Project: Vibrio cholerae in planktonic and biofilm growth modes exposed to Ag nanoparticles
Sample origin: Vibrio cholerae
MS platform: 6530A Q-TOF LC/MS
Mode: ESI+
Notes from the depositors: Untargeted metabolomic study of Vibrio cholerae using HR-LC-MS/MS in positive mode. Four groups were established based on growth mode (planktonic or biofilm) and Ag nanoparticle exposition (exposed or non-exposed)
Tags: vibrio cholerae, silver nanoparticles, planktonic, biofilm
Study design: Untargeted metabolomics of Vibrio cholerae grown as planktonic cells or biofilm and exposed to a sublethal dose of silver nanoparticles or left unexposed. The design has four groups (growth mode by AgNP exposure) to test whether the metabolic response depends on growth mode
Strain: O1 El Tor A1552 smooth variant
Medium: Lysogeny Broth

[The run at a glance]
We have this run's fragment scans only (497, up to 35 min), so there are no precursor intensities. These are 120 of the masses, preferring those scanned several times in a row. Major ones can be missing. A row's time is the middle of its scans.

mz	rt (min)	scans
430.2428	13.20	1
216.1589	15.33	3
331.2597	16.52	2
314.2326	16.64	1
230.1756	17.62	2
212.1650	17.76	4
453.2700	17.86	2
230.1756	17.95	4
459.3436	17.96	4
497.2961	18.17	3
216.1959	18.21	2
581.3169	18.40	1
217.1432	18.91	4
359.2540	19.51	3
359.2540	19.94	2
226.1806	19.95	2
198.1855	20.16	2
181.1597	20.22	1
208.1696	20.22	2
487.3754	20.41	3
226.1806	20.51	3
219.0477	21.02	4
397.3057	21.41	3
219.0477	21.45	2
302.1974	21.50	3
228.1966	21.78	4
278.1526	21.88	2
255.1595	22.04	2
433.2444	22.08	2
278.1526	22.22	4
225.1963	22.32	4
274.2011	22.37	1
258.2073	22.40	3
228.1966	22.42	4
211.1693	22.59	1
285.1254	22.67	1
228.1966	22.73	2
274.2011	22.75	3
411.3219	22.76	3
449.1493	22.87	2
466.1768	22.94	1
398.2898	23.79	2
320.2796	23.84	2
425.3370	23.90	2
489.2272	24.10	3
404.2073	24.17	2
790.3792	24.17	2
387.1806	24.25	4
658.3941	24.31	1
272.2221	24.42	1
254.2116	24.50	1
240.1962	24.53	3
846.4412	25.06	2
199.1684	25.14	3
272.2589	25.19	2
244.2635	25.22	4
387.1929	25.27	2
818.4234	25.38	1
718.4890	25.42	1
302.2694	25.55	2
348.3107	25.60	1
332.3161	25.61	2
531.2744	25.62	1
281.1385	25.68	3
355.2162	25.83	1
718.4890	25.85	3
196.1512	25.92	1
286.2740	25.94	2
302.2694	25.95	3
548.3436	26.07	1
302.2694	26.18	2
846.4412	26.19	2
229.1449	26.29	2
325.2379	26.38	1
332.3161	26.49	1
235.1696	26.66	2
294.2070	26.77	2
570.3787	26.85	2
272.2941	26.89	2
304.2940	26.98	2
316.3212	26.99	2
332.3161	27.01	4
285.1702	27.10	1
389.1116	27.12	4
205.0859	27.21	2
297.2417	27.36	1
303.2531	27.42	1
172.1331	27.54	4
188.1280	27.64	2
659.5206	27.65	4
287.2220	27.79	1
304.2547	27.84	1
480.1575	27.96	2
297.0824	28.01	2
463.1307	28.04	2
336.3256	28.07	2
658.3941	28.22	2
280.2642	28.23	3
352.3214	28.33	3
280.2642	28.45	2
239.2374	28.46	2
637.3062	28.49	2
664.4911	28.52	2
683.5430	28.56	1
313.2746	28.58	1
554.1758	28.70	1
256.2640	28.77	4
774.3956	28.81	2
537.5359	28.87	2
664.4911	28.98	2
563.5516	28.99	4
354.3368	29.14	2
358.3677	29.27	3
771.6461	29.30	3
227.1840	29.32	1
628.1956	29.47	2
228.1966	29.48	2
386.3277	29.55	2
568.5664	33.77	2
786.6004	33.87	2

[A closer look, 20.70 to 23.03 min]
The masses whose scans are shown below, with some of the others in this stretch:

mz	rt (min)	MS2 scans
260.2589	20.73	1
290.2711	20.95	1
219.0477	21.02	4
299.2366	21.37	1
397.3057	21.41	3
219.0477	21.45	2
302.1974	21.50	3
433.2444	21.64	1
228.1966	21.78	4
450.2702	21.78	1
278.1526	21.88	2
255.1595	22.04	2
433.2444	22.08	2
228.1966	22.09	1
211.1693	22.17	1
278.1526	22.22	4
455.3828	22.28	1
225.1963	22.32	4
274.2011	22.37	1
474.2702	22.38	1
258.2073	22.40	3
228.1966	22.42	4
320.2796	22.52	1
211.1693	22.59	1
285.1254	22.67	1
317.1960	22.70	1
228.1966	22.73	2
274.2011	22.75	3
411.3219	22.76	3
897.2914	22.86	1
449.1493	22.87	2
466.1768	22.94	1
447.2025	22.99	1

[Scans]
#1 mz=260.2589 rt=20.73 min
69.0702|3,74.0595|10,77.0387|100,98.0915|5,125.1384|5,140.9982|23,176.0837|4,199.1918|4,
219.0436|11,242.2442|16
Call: The ion is C15H34NO2+. This scan alone may not settle the call.

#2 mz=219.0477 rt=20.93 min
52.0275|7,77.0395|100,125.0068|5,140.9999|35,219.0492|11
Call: [M+H]+ of C12H10O2S: Diphenylsulfone, O=S(=O)(c1ccccc1)c1ccccc1. (p = 0.92). Class: Benzene and substituted derivatives.
Structure candidates for C12H10O2S [M+H]+, most likely first:
  Diphenylsulfone, O=S(=O)(c1ccccc1)c1ccccc1 92%
  other 8%
Peaks:
  77.0395 = C6H5+ phenyl
  140.9999 = C6H5O2S+ (loss of C6H6)
  219.0492 = C12H11O2S+ (precursor)

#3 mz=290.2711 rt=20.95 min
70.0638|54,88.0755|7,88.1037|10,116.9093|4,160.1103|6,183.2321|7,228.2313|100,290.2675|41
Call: [M+H]+ of C16H35NO3; a weak lead is 2-[decyl-[2-(2-hydroxyethoxy)ethyl]amino]ethanol, CCCCCCCCCCN(CCO)CCOCCO or something close to it. (p = 0.65).
Peaks:
  70.0638 = C4H8N+
  88.0755 = C4H10NO+
  228.2313 = C14H30NO+ (loss of C2H6O2)
  290.2675 = C16H36NO3+ (precursor)

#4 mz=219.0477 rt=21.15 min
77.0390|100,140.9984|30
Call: [M+H]+ of C12H10O2S: Diphenylsulfone, O=S(=O)(c1ccccc1)c1ccccc1. (p = 0.96).
Structure candidates for C12H10O2S [M+H]+, most likely first:
  Diphenylsulfone, O=S(=O)(c1ccccc1)c1ccccc1 96%
  other 4%
Peaks:
  77.0390 = C6H5+ phenyl

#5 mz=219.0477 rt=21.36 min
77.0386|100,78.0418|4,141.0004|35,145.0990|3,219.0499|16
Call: Likely Diphenylsulfone, O=S(=O)(c1ccccc1)c1ccccc1 (C12H10O2S, [M+H]+). (p = 0.83).
Structure candidates for C12H10O2S [M+H]+, most likely first:
  Diphenylsulfone, O=S(=O)(c1ccccc1)c1ccccc1 83%
  O=S(=O)(C=C1C=CC=C1)C=C1C=CC=C1 4%
  other 13%
Peaks:
  77.0386 = C6H5+ phenyl
  141.0004 = C6H5O2S+ (loss of C6H6)

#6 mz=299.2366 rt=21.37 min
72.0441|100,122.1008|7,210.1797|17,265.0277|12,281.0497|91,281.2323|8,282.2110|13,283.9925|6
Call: Ion formula probably C16H31N2O3+. This scan alone may not settle the call. Some main peaks are unassigned, so the spectrum may be mixed.

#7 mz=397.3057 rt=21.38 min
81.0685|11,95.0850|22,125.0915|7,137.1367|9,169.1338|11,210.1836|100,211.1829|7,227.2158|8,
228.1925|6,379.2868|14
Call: The ion is C22H41N2O4+. This scan alone may not settle the call. (p = 0.94).
Structure candidates for C22H40N2O4 [M+H]+, most likely first:
  2-[[(Z)-13-(heptanoylamino)tridec-8-enoyl]amino]acetic acid, CCCCCCC(=O)NCCCCC=CCCCCCCC(=O)NCC(=O)O 11%
  other 89%
Peaks:
  81.0685 = C6H9+
  95.0850 = C7H11+
  169.1338 = C9H17N2O+
  210.1836 = C13H24NO+ (loss of C9H17NO3)

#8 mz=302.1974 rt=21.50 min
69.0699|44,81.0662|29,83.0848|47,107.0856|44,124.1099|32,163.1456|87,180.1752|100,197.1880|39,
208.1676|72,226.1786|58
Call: Ion formula probably C15H28NO5+. (p = 0.88).
Structure candidates for C15H27NO5 [M+H]+, most likely first:
  O=C(O)CCCCCCCCCCCC(=O)NCC(=O)O (in silico) 11%
  other 89%
Peaks:
  69.0699 = C5H9+
  83.0848 = C6H11+
  107.0856 = C8H11+ (loss of C7H17NO5)
  180.1752 = C12H22N+ (loss of C3H6O5)
  197.1880 = C13H25O+ (loss of C2H3NO4)
  208.1676 = C13H22NO+ (loss of C2H6O4)
  226.1786 = C13H24NO2+ (loss of C2H4O3)

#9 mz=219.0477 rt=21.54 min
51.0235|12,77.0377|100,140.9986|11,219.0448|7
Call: [M+H]+ of C12H10O2S: Diphenylsulfone, O=S(=O)(c1ccccc1)c1ccccc1, or an isomer much like it. (p = 0.91).
Structure candidates for C12H10O2S [M+H]+, most likely first:
  Diphenylsulfone, O=S(=O)(c1ccccc1)c1ccccc1 46%
  other 54%
Peaks:
  51.0235 = C4H3+ (loss of C8H8O2S)
  77.0377 = C6H5+ (loss of C6H6O2S)
  140.9986 = C6H5O2S+ (loss of C6H6)
  219.0448 = C12H11O2S+ (precursor)

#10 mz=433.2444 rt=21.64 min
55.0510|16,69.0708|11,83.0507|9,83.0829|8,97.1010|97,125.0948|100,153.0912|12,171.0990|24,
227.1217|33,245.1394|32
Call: Ion formula probably C21H37O9+.
Peaks:
  69.0708 = C5H9+
  97.1010 = C7H13+
  125.0948 = C8H13O+
  153.0912 = C9H13O2+
  245.1394 = C12H21O5+ (loss of C9H16O4)

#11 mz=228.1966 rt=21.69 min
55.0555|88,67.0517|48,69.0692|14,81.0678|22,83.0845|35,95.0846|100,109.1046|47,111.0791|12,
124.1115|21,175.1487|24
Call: The ion is C13H26NO2+. (p = 1.00).
Peaks:
  55.0555 = C4H7+ (loss of C9H19NO2)
  69.0692 = C5H9+ (loss of C8H17NO2)
  83.0845 = C6H11+ (loss of C7H15NO2)
  95.0846 = C7H11+ (loss of C6H15NO2)
  111.0791 = C7H11O+ (loss of C6H15NO)
  124.1115 = C8H14N+ (loss of C5H12O2)
  175.1487 = C13H19+ (loss of 2 H2O + NH3)

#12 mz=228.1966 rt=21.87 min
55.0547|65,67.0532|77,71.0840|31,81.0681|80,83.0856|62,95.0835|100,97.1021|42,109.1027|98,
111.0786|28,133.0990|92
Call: The ion is C13H26NO2+. (p = 1.00).
Peaks:
  55.0547 = C4H7+ (loss of C9H19NO2)
  67.0532 = C5H7+ (loss of C8H19NO2)
  71.0840 = C5H11+ (loss of C8H15NO2)
  81.0681 = C6H9+ (loss of C7H17NO2)
  83.0856 = C6H11+ (loss of C7H15NO2)
  97.1021 = C7H13+ (loss of C6H13NO2)
  111.0786 = C7H11O+ (loss of C6H15NO)

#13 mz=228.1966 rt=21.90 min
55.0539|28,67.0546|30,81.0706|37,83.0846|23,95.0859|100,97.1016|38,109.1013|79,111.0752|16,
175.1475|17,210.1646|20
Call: The ion is C13H26NO2+. (p = 1.00).
Peaks:
  55.0539 = C4H7+ (loss of C9H19NO2)
  67.0546 = C5H7+ (loss of C8H19NO2)
  81.0706 = C6H9+ (loss of C7H17NO2)
  83.0846 = C6H11+ (loss of C7H15NO2)
  95.0859 = C7H11+ (loss of C6H15NO2)
  97.1016 = C7H13+ (loss of C6H13NO2)
  109.1013 = C8H13+ (loss of C5H13NO2)
  175.1475 = C13H19+ (loss of 2 H2O + NH3)

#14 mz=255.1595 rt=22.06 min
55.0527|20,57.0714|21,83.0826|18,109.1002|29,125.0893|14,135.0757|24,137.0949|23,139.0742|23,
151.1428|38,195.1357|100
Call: Ion formula probably C14H23O4+. This spectrum alone may not be enough to confirm it. (p = 0.67).
Peaks:
  55.0527 = C4H7+
  109.1002 = C8H13+ (loss of C6H10O4)
  137.0949 = C9H13O+ (loss of C5H10O3)
  139.0742 = C8H11O2+ (loss of C6H12O2)
  195.1357 = C12H19O2+ (loss of C2H4O2)

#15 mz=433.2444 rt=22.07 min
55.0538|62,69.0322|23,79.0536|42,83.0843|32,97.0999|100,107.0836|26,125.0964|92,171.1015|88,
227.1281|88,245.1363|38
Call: Ion formula probably C21H37O9+.
Peaks:
  55.0538 = C4H7+
  69.0322 = C4H5O+
  79.0536 = C6H7+
  83.0843 = C6H11+
  97.0999 = C7H13+
  125.0964 = C8H13O+
  171.1015 = C9H15O3+
  227.1281 = C12H19O4+
  245.1363 = C12H21O5+ (loss of C9H16O4)

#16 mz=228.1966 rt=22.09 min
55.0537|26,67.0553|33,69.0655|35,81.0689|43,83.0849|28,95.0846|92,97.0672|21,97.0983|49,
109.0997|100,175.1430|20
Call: The ion is C13H26NO2+. (p = 1.00).
Peaks:
  55.0537 = C4H7+ (loss of C9H19NO2)
  67.0553 = C5H7+ (loss of C8H19NO2)
  81.0689 = C6H9+ (loss of C7H17NO2)
  83.0849 = C6H11+ (loss of C7H15NO2)
  95.0846 = C7H11+ (loss of C6H15NO2)
  109.0997 = C8H13+ (loss of C5H13NO2)

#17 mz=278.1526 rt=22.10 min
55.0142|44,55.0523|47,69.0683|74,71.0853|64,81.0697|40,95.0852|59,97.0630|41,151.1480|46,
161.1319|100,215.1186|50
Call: Fragments with one fitting formula: 161.1319 C12H17+, 151.1480 C11H19+, 95.0852 C7H11+, 81.0697 C6H9+, 71.0853 C5H11+, 69.0683 C5H9+. Formula candidates: C12H25NO4P+, score 0.26; C13H25ClNO3+, score 0.12; C14H20N3O3+, score 0.10.

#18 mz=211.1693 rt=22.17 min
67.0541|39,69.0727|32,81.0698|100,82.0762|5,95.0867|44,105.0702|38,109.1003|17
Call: C13H23O2+; most likely C13H22O2 as [M+H]+. No structure assigned. (p = 0.91).
Peaks:
  67.0541 = C5H7+ (loss of C8H16O2)
  81.0698 = C6H9+ (loss of C7H14O2)
  105.0702 = C8H9+
  109.1003 = C8H13+ (loss of C5H10O2)

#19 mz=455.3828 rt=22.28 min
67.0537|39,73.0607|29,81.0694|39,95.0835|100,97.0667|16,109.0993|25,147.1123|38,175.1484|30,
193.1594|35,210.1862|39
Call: Unknown.

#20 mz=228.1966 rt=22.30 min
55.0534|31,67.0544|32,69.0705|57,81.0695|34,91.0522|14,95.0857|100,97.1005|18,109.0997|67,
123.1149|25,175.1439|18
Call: The ion is C13H26NO2+. (p = 1.00).
Peaks:
  55.0534 = C4H7+ (loss of C9H19NO2)
  67.0544 = C5H7+ (loss of C8H19NO2)
  69.0705 = C5H9+ (loss of C8H17NO2)
  81.0695 = C6H9+ (loss of C7H17NO2)
  95.0857 = C7H11+ (loss of C6H15NO2)
  97.1005 = C7H13+ (loss of C6H13NO2)
  109.0997 = C8H13+ (loss of C5H13NO2)
  123.1149 = C9H15+ (loss of C4H11NO2)

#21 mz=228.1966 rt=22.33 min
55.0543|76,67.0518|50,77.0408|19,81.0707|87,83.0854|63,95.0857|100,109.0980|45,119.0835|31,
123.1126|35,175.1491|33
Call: The ion is C13H26NO2+. This scan alone may not settle the call. (p = 0.98).
Peaks:
  55.0543 = C4H7+ (loss of C9H19NO2)
  81.0707 = C6H9+ (loss of C7H17NO2)
  83.0854 = C6H11+ (loss of C7H15NO2)
  95.0857 = C7H11+ (loss of C6H15NO2)
  175.1491 = C13H19+ (loss of 2 H2O + NH3)

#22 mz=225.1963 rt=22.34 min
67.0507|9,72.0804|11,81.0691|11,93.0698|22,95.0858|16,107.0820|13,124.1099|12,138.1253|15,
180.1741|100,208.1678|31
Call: C13H25N2O+; most likely C13H24N2O as [M+H]+. No structure assigned. (p = 0.71).
Peaks:
  72.0804 = C4H10N+ (loss of C9H15NO)
  81.0691 = C6H9+ (loss of C7H16N2O)
  93.0698 = C7H9+ (loss of C6H16N2O)
  95.0858 = C7H11+ (loss of C6H14N2O)
  180.1741 = C12H22N+ (loss of CH3NO)
  208.1678 = C13H22NO+ (loss of NH3)

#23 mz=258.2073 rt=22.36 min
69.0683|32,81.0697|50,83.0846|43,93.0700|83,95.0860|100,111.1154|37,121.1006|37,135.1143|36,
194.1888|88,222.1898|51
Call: Tentatively the lipid FA 14:1;O2 amide (C14H27NO3, [M+H]+). (p = 0.58).
Peaks:
  69.0683 = C5H9+ (loss of C9H19NO3)
  81.0697 = C6H9+ (loss of C8H19NO3)
  83.0846 = C6H11+ (loss of C8H17NO3)
  93.0700 = C7H9+
  95.0860 = C7H11+ (loss of C7H17NO3)
  111.1154 = C8H15+ (loss of C6H13NO3)
  121.1006 = C9H13+
  194.1888 = C13H24N+ (loss of CH2O2 + H2O)

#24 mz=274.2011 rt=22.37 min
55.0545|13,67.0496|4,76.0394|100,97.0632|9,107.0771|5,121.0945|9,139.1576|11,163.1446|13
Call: C14H28NO4+; most likely C14H27NO4 as [M+H]+. No structure assigned. (p = 0.94).
Peaks:
  55.0545 = C4H7+
  76.0394 = C2H6NO2+ (loss of C12H22O2)
  97.0632 = C6H9O+ (loss of C8H19NO3)

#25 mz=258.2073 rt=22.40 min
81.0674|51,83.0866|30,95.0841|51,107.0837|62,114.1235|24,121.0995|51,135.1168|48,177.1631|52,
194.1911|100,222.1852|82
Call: The ion is C14H28NO3+. (p = 0.96).
Peaks:
  83.0866 = C6H11+ (loss of C8H17NO3)
  95.0841 = C7H11+ (loss of C7H17NO3)
  107.0837 = C8H11+
  121.0995 = C9H13+
  135.1168 = C10H15+
  177.1631 = C13H21+
  194.1911 = C13H24N+ (loss of CH2O2 + H2O)
  222.1852 = C14H24NO+ (loss of 2 H2O)

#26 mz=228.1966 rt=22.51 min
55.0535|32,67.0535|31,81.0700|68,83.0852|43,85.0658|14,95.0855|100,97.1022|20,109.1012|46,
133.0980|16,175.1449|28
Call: The ion is C13H26NO2+. (p = 1.00).
Peaks:
  55.0535 = C4H7+ (loss of C9H19NO2)
  67.0535 = C5H7+ (loss of C8H19NO2)
  81.0700 = C6H9+ (loss of C7H17NO2)
  83.0852 = C6H11+ (loss of C7H15NO2)
  85.0658 = C5H9O+ (loss of C8H17NO)
  95.0855 = C7H11+ (loss of C6H15NO2)
  97.1022 = C7H13+ (loss of C6H13NO2)
  109.1012 = C8H13+ (loss of C5H13NO2)

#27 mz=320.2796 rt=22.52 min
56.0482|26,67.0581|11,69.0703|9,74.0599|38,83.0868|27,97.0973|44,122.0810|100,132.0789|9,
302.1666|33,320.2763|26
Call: The ion is C17H38NO4+. (p = 0.97).
Peaks:
  56.0482 = C3H6N+
  69.0703 = C5H9+
  74.0599 = C3H8NO+
  122.0810 = C4H12NO3+ (loss of C13H26O)
  320.2763 = C17H38NO4+ (precursor)

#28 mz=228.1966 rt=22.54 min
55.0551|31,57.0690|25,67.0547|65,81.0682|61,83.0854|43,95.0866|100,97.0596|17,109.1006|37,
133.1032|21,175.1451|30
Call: The ion is C13H26NO2+. (p = 1.00).
Peaks:
  55.0551 = C4H7+ (loss of C9H19NO2)
  57.0690 = C4H9+ (loss of C9H17NO2)
  67.0547 = C5H7+ (loss of C8H19NO2)
  81.0682 = C6H9+ (loss of C7H17NO2)
  83.0854 = C6H11+ (loss of C7H15NO2)
  95.0866 = C7H11+ (loss of C6H15NO2)
  109.1006 = C8H13+ (loss of C5H13NO2)

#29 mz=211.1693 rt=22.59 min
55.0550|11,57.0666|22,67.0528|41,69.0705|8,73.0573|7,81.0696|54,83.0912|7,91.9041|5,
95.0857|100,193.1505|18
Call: C13H23O2+; most likely C13H22O2 as [M+H]+. No structure assigned. (p = 0.93).
Peaks:
  55.0550 = C4H7+ (loss of C9H16O2)
  67.0528 = C5H7+ (loss of C8H16O2)
  69.0705 = C5H9+ (loss of C8H14O2)
  81.0696 = C6H9+ (loss of C7H14O2)
  95.0857 = C7H11+ (loss of C6H12O2)

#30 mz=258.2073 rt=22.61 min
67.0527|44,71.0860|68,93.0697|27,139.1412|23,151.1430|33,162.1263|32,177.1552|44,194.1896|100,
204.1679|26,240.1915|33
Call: The ion is C14H28NO3+. (p = 0.97).
Peaks:
  67.0527 = C5H7+ (loss of C9H21NO3)
  71.0860 = C5H11+ (loss of C9H17NO3)
  93.0697 = C7H9+
  162.1263 = C11H16N+
  194.1896 = C13H24N+ (loss of CH2O2 + H2O)

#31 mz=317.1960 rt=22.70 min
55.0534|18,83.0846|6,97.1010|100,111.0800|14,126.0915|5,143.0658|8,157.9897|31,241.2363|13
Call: Fragments with one fitting formula: 97.1010 C7H13+, 83.0846 C6H11+, 55.0534 C4H7+.

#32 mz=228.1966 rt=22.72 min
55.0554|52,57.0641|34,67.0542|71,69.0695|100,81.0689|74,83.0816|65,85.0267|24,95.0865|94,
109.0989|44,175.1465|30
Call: The ion is C13H26NO2+. (p = 1.00).
Peaks:
  55.0554 = C4H7+ (loss of C9H19NO2)
  67.0542 = C5H7+ (loss of C8H19NO2)
  69.0695 = C5H9+ (loss of C8H17NO2)
  81.0689 = C6H9+ (loss of C7H17NO2)
  85.0267 = C4H5O2+ (loss of C9H21N)
  95.0865 = C7H11+ (loss of C6H15NO2)
  175.1465 = C13H19+ (loss of 2 H2O + NH3)

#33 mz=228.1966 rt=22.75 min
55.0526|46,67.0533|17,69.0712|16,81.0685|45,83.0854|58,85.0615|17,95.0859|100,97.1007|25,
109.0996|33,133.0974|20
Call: The ion is C13H26NO2+. (p = 1.00).
Peaks:
  55.0526 = C4H7+ (loss of C9H19NO2)
  67.0533 = C5H7+ (loss of C8H19NO2)
  81.0685 = C6H9+ (loss of C7H17NO2)
  83.0854 = C6H11+ (loss of C7H15NO2)
  95.0859 = C7H11+ (loss of C6H15NO2)
  97.1007 = C7H13+ (loss of C6H13NO2)
  109.0996 = C8H13+ (loss of C5H13NO2)

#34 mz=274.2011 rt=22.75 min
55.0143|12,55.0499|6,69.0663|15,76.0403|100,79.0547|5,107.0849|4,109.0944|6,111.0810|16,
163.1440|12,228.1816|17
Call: C14H28NO4+; most likely C14H27NO4 as [M+H]+. No structure assigned. (p = 0.91).
Structure candidates for C14H27NO4 [M+H]+, most likely first:
  2-(9-hydroxydodecanoylamino)acetic acid, CCCC(O)CCCCCCCC(=O)NCC(=O)O 9%
  3-hydroxylauroyl glycine, CCCCCCCCCC(O)CC(=O)NCC(=O)O (in silico) 7%
  2-(11-hydroxydodecanoylamino)acetic acid, CC(O)CCCCCCCCCC(=O)NCC(=O)O 6%
  2-(10-hydroxydodecanoylamino)acetic acid, CCC(O)CCCCCCCCC(=O)NCC(=O)O 4%
  other 74%
Peaks:
  76.0403 = C2H6NO2+ (loss of C12H22O2)
  79.0547 = C6H7+
  107.0849 = C8H11+
  111.0810 = C7H11O+ (loss of C7H17NO3)

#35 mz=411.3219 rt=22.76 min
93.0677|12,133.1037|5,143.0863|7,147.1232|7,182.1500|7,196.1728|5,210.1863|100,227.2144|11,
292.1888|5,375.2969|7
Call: Ion formula probably C23H43N2O4+. This scan alone may not settle the call. (p = 0.78).
Peaks:
  143.0863 = C11H11+
  210.1863 = C13H24NO+
  375.2969 = C23H39N2O2+ (loss of 2 H2O)

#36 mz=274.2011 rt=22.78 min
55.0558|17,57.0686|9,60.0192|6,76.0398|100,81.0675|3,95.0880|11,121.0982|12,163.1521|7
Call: C14H28NO4+; most likely C14H27NO4 as [M+H]+. No structure assigned. (p = 0.96). Class: Carboxylic acids and derivatives.
Peaks:
  57.0686 = C4H9+
  76.0398 = C2H6NO2+ (loss of C12H22O2)

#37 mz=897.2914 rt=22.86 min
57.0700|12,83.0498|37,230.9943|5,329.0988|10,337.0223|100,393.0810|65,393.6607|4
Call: Fragments with one fitting formula: 83.0498 C5H7O+, 57.0700 C4H9+.

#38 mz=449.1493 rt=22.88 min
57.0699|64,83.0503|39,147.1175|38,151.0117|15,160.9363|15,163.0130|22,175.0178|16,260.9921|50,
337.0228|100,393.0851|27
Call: Ion formula probably C19H31O8P2+. (p = 0.72).
Structure candidates for C19H30O8P2 [M+H]+, most likely first:
  CC(C)(C)c1ccc(OP2(=O)OCC3(COP(=O)(O)OC3)CO2)c(C(C)(C)C)c1 51%
  other 49%
Peaks:
  57.0699 = C4H9+
  83.0503 = C5H7O+
  147.1175 = C11H15+
  260.9921 = C5H11O8P2+ (loss of C14H20)
  337.0228 = C11H15O8P2+ (loss of C8H16)
  393.0851 = C15H23O8P2+ (loss of C4H8)

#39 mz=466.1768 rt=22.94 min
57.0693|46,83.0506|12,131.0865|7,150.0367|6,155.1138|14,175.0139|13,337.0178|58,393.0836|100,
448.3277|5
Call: Ion formula probably C19H34NO8P2+. This ion alone may not settle the call. (p = 0.69).
Peaks:
  57.0693 = C4H9+
  131.0865 = C10H11+
  175.0139 = C6H8O4P+
  393.0836 = C15H23O8P2+ (loss of C4H11N)

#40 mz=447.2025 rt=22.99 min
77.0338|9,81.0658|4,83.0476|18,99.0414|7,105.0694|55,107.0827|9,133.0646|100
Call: Tentatively Didrovaltrate, CC(=O)OC1CC2C(COC(=O)CC(C)C)=COC(OC(=O)CC(C)C)C2C12CO2 (C22H32O8, [M+Na]+). (p = 0.61).
Structure candidates for C22H32O8 [M+Na]+, most likely first:
  Didrovaltrate, CC(=O)OC1CC2C(COC(=O)CC(C)C)=COC(OC(=O)CC(C)C)C2C12CO2 61%
  5,6-dihydrovaltrate, CC(=O)OCC1=COC(OC(=O)CC(C)C)C2C1CC(OC(=O)CC(C)C)C21CO1 6%
  other 33%
Peaks:
  99.0414 = C3H8NaO2+
  105.0694 = C8H9+
  133.0646 = C9H9O+

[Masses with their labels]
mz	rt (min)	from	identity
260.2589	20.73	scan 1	probably C15H34NO2+
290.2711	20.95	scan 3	tentatively 2-[decyl-[2-(2-hydroxyethoxy)ethyl]amino]ethanol or an isomer, C16H35NO3 [M+H]+, usually a lab contaminant
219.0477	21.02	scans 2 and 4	Diphenylsulfone, C12H10O2S [M+H]+, usually a lab contaminant
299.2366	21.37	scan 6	tentatively C16H31N2O3+ (the spectrum may be mixed)
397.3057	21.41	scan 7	probably C22H41N2O4+
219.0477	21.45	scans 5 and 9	likely Diphenylsulfone, C12H10O2S [M+H]+, usually a lab contaminant
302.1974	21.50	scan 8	tentatively C15H28NO5+
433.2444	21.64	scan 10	tentatively C21H37O9+
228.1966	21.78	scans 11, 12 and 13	C13H26NO2+
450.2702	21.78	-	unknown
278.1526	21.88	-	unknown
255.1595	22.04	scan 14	tentatively C14H23O4+
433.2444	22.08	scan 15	tentatively C21H37O9+
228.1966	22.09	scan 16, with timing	probably [M+NH4]+ of the molecule that gives 211.1693 (C13H22O2)
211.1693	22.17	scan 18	probably C13H22O2 [M+H]+
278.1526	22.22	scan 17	unknown
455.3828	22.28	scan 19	unknown
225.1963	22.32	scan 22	probably C13H24N2O [M+H]+
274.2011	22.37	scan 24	probably C14H27NO4 [M+H]+
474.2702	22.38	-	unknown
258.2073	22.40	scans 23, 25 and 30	tentatively FA 14:1;O2 amide, C14H27NO3 [M+H]+
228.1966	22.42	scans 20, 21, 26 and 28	C13H26NO2+
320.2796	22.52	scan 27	C17H38NO4+
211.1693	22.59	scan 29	probably C13H22O2 [M+H]+
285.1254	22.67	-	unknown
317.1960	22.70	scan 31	unknown
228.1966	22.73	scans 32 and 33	C13H26NO2+
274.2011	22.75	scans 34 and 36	probably C14H27NO4 [M+H]+
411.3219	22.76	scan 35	tentatively C23H43N2O4+
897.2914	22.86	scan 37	unknown
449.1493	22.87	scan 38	tentatively C19H31O8P2+
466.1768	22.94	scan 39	tentatively C19H34NO8P2+
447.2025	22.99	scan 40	tentatively Didrovaltrate, C22H32O8 [M+Na]+

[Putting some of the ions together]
- At 22.17 min, 2 masses probably come from one molecule, C13H22O2: 211.1693 [M+H]+ and 228.1966 [M+NH4]+.